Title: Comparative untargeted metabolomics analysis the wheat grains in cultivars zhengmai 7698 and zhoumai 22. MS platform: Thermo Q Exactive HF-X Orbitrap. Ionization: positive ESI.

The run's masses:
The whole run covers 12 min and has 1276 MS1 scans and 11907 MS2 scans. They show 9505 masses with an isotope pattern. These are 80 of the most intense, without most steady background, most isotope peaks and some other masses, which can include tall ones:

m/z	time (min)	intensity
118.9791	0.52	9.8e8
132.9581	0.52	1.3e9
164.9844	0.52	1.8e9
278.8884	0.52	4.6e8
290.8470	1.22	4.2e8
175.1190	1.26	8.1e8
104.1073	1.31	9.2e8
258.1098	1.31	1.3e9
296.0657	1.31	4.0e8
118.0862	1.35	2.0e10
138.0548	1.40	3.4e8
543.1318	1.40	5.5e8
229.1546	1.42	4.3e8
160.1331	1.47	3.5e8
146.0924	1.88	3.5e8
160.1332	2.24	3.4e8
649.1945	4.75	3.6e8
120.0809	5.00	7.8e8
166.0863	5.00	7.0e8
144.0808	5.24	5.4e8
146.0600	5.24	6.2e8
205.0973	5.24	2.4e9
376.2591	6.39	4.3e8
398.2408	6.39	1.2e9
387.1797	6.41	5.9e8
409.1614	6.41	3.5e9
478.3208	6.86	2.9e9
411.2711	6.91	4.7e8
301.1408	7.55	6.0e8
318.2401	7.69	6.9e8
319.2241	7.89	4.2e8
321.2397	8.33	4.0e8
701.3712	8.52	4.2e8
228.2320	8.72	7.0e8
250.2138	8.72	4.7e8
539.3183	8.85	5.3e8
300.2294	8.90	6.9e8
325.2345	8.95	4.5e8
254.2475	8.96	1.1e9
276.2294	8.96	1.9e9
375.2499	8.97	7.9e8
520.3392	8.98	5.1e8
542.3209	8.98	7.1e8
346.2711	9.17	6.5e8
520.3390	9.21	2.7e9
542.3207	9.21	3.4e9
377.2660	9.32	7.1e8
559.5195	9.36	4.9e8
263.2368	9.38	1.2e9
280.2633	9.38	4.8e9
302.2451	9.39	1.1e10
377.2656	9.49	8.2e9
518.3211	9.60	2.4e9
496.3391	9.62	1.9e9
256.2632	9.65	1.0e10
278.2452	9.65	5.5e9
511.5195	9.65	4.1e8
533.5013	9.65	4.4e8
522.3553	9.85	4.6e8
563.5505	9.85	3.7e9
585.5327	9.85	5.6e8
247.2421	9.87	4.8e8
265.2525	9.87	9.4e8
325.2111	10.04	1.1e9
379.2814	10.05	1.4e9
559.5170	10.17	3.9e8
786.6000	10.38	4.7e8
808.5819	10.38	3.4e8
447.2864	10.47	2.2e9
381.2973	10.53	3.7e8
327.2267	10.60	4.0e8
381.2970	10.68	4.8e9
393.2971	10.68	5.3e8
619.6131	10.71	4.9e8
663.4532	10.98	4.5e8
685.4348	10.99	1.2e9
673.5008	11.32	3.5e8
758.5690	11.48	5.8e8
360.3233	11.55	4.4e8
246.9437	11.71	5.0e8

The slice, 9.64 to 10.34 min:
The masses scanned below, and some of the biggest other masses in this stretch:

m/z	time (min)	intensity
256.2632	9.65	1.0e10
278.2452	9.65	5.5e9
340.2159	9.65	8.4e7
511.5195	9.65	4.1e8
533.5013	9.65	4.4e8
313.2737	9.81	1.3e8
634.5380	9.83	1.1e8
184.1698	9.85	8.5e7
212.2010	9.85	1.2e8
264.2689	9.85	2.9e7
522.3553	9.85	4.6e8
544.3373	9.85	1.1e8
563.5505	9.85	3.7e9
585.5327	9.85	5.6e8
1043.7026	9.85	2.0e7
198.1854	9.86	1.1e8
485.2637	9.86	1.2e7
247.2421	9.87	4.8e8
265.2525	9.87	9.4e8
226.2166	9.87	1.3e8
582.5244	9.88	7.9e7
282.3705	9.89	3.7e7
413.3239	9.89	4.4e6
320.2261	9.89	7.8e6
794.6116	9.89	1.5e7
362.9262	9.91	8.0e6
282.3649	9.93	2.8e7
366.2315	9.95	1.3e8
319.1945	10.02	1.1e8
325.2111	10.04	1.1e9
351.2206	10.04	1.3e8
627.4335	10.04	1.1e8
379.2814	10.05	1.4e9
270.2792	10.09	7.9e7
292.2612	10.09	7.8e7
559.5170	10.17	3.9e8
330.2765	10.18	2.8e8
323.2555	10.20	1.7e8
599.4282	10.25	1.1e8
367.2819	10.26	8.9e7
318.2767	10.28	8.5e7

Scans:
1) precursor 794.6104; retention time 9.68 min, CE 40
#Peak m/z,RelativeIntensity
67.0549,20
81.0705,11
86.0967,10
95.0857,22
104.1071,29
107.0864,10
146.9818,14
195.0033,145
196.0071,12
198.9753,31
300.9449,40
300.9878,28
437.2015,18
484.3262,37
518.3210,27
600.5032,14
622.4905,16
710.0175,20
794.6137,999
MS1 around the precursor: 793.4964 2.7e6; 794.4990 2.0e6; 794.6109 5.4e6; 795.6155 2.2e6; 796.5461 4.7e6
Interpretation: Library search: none. No formula scored well. By mass alone: 107.0864 C8H11+, 104.1071 C5H14NO+, 95.0857 C7H11+, 81.0705 C6H9+, 67.0549 C5H7+. Possible markers: 104.1071 (choline).

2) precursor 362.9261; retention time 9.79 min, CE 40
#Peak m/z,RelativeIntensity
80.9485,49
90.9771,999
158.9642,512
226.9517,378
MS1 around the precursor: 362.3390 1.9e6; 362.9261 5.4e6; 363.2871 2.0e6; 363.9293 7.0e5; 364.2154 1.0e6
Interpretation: Likely salt cluster ion. Estimated probability 0.80.

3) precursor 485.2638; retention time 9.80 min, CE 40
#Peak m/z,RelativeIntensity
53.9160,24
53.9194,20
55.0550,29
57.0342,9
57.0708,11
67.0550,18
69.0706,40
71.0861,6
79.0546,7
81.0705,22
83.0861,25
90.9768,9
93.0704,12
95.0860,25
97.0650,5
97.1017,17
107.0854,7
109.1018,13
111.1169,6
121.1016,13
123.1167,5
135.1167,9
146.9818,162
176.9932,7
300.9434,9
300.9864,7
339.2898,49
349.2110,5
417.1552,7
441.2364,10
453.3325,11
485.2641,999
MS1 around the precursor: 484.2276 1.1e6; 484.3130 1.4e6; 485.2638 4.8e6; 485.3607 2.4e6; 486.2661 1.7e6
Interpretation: Best ion formula, uncertain: C23H43NaO7P+. Estimated probability 0.61.
Structure candidates for C23H43O7P [M+Na]+, most likely first: CCCCCCCCC=CCCCCCCCC(=O)OCC(O)COP1(=O)OCCO1 (in silico): 0.13 | not listed: 0.87

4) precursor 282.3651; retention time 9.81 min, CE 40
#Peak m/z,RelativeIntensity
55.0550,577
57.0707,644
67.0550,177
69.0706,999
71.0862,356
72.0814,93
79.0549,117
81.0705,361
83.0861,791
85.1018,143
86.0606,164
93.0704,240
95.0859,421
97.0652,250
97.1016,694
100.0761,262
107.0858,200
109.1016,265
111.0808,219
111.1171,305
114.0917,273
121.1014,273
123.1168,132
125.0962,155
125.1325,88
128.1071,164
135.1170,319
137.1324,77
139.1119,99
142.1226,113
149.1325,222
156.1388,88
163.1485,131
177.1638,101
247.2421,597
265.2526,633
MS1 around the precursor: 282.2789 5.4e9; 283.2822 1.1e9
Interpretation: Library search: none. No formula scored well. By mass alone: 81.0705 C6H9+, 71.0862 C5H11+, 69.0706 C5H9+, 57.0707 C4H9+, 55.0550 C4H7+. The spectrum may be mixed.

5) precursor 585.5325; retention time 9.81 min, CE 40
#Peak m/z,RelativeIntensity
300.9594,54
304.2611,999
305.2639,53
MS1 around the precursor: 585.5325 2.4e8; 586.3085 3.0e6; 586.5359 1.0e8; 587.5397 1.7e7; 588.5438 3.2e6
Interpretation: Best ion formula, uncertain: C36H70N2NaO2+. Estimated probability 0.89.

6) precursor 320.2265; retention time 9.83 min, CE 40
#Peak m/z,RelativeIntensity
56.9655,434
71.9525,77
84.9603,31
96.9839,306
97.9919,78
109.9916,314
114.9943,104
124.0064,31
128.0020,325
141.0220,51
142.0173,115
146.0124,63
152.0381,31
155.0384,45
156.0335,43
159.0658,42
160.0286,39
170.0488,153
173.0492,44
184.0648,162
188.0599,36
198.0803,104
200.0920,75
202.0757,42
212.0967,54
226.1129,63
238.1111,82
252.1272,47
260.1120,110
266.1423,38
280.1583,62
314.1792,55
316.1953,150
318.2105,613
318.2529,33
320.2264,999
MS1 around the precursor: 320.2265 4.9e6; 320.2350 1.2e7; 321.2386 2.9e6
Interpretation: Reads as calcium adduct ion (CaC18H34NO+). Estimated probability 0.55. The spectrum may be mixed.

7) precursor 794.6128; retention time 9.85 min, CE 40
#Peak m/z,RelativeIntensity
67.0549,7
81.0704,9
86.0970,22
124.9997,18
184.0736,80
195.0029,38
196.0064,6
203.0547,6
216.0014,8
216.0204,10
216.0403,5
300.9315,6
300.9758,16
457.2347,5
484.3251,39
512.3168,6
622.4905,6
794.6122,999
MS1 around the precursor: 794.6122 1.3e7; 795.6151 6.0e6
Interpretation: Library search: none. No formula scored well. By mass alone: 86.0970 C5H12N+, 81.0704 C6H9+, 67.0549 C5H7+.

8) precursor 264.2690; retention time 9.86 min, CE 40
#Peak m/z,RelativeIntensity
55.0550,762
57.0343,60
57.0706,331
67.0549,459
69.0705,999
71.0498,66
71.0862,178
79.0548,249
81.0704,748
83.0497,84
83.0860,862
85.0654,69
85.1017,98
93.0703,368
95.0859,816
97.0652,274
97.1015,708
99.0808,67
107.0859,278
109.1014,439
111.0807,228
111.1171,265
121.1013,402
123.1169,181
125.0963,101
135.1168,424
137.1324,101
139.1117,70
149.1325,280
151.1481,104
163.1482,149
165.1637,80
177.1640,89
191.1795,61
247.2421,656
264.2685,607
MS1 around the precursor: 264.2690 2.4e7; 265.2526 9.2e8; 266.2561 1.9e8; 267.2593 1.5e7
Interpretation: A weak lead: FA 18:1 amide, C18H35NO, [M+H-H2O]+. Estimated probability 0.52.

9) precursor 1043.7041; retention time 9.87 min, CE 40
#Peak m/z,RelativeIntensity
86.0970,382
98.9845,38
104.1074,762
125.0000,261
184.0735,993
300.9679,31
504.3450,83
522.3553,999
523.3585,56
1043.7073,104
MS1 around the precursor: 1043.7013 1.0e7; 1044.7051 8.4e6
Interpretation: Composition C52H105N2O14P2+; not identified further. Estimated probability 0.99. Likely class: Glycerophospholipids.

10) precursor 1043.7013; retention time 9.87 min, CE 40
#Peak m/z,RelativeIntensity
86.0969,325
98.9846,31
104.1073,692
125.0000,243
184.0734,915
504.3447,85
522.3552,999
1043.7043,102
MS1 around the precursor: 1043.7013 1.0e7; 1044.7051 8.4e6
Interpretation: Composition C52H105N2O14P2+; not identified further. Estimated probability 0.99. Likely class: Glycerophospholipids.

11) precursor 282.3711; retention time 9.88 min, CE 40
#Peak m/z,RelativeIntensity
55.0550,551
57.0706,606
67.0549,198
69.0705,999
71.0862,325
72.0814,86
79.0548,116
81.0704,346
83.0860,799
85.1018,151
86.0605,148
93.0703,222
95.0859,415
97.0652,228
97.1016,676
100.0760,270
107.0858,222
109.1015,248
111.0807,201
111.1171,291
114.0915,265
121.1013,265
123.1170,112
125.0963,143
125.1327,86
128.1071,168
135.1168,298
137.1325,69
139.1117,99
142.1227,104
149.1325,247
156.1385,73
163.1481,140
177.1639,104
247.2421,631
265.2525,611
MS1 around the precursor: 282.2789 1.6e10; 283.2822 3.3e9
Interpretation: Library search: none. No formula scored well. By mass alone: 81.0704 C6H9+, 71.0862 C5H11+, 69.0705 C5H9+, 57.0706 C4H9+, 55.0550 C4H7+.

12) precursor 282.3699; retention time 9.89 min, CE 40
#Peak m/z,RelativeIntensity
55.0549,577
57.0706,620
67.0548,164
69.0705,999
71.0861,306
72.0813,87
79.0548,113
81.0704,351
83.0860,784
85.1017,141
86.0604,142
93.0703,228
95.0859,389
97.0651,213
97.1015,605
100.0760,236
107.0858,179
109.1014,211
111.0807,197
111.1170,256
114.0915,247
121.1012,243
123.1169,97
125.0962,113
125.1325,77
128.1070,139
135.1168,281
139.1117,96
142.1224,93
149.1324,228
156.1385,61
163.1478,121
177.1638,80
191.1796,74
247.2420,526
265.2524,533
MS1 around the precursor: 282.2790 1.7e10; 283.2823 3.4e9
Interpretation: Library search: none. No formula scored well. By mass alone: 81.0704 C6H9+, 71.0861 C5H11+, 69.0705 C5H9+, 57.0706 C4H9+, 55.0549 C4H7+. The spectrum may be mixed.

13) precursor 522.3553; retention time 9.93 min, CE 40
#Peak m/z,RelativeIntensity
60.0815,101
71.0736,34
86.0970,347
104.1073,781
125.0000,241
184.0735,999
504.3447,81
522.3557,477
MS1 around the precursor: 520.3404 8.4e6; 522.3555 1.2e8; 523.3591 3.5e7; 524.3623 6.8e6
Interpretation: Lipid: LPC 18:1 (C26H52NO7P, [M+H]+).

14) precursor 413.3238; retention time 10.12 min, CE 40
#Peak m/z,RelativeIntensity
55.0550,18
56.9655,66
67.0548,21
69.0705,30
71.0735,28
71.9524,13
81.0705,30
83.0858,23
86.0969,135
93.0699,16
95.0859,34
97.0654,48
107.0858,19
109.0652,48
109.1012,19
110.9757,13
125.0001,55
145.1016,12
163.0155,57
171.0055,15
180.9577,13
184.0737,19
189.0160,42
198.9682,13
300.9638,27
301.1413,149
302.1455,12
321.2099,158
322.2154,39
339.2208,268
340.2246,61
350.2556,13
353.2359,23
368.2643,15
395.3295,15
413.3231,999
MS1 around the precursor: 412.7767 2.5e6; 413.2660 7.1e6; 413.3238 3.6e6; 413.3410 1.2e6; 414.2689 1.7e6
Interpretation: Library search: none. No formula scored well. By mass alone: 109.0652 C7H9O+, 97.0654 C6H9O+, 95.0859 C7H11+, 86.0969 C5H12N+, 81.0705 C6H9+. The spectrum may be mixed.

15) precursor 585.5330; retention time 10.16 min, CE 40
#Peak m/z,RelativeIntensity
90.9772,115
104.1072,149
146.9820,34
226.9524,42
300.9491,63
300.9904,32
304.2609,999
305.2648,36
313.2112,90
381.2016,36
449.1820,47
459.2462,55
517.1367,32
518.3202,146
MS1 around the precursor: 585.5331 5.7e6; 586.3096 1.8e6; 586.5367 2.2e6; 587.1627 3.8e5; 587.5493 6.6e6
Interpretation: This mass peaks at the same time as that of scan 8, and the two masses fit one molecule, C18H35NO, as [M+H-H2O]+ there and [2M+Na]+ here. That would make the ion C36H70N2NaO2+.

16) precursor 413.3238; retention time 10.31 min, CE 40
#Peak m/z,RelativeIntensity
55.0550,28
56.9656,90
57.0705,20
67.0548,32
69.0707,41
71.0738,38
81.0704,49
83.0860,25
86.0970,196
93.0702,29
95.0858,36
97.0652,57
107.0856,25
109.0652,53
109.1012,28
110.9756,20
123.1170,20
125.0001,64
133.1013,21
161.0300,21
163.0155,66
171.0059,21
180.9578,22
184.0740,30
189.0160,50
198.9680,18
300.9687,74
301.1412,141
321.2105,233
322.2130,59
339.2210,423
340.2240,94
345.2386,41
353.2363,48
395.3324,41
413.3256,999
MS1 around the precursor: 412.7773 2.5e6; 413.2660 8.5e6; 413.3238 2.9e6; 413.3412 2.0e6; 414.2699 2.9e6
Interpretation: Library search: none. No formula scored well. By mass alone: 109.0652 C7H9O+, 97.0652 C6H9O+, 86.0970 C5H12N+, 81.0704 C6H9+, 69.0707 C5H9+. The spectrum may be mixed.

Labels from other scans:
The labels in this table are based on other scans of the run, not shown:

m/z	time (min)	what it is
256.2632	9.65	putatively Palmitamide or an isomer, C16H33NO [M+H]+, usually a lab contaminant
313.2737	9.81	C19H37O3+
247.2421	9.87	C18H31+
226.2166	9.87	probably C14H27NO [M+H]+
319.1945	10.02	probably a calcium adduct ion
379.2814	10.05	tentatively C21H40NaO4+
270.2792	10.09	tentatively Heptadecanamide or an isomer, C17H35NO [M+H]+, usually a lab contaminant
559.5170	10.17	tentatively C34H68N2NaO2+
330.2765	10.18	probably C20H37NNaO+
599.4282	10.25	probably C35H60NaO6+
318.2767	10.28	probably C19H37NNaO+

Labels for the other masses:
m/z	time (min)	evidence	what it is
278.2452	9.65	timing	probably [M+Na]+ of the molecule that gives 256.2632 (putatively Palmitamide or an isomer), usually a lab contaminant
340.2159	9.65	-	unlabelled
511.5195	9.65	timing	probably [2M+H]+ of the molecule that gives 256.2632 (putatively Palmitamide or an isomer), usually a lab contaminant
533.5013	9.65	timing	probably [2M+Na]+ of the molecule that gives 256.2632 (putatively Palmitamide or an isomer), usually a lab contaminant
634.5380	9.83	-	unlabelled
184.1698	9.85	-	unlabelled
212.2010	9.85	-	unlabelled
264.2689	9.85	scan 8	tentatively FA 18:1 amide, C18H35NO [M+H-H2O]+, usually a lab contaminant
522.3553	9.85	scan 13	LPC 18:1, C26H52NO7P [M+H]+
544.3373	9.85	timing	probably [M+Na]+ of the molecule that gives 522.3553 (LPC 18:1)
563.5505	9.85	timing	probably [2M+H]+ of the molecule that gives 264.2689 (tentatively FA 18:1 amide), usually a lab contaminant
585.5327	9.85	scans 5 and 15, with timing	probably [2M+Na]+ of the molecule that gives 264.2689 (tentatively FA 18:1 amide), usually a lab contaminant
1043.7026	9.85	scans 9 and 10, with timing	probably [2M+H]+ of the molecule that gives 522.3553 (LPC 18:1)
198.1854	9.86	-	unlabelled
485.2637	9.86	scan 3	tentatively C23H43NaO7P+
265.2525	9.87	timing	probably [M+H-NH3]+ of the molecule that gives 264.2689 (tentatively FA 18:1 amide), usually a lab contaminant
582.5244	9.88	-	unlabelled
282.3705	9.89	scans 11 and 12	unlabelled
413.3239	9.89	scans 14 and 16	unlabelled
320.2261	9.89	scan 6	probably a calcium adduct ion
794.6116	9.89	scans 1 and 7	unlabelled
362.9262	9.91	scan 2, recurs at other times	probably a salt cluster ion (perhaps background, or a peak's tail)
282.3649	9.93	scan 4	unlabelled
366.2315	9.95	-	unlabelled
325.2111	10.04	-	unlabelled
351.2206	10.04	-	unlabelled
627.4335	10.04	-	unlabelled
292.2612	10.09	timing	probably [M+Na]+ of the molecule that gives 270.2792 (tentatively Heptadecanamide or an isomer), usually a lab contaminant
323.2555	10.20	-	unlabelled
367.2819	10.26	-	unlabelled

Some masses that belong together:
- At 9.65 min, 4 masses probably come from one molecule, putatively Palmitamide or an isomer (C16H33NO), usually a lab contaminant: 256.2632 [M+H]+, 278.2452 [M+Na]+, 511.5195 [2M+H]+ and 533.5013 [2M+Na]+.
- At 9.85 min, 3 masses probably come from one molecule, LPC 18:1 (C26H52NO7P): 522.3553 [M+H]+, 544.3373 [M+Na]+ and 1043.7026 [2M+H]+.
- At 9.85 min, 4 masses probably come from one molecule, tentatively FA 18:1 amide (C18H35NO), usually a lab contaminant: 264.2689 [M+H-H2O]+, 563.5505 [2M+H]+, 585.5327 [2M+Na]+ and 265.2525 [M+H-NH3]+.
- At 10.09 min, 2 masses probably come from one molecule, tentatively Heptadecanamide or an isomer (C17H35NO), usually a lab contaminant: 270.2792 [M+H]+ and 292.2612 [M+Na]+.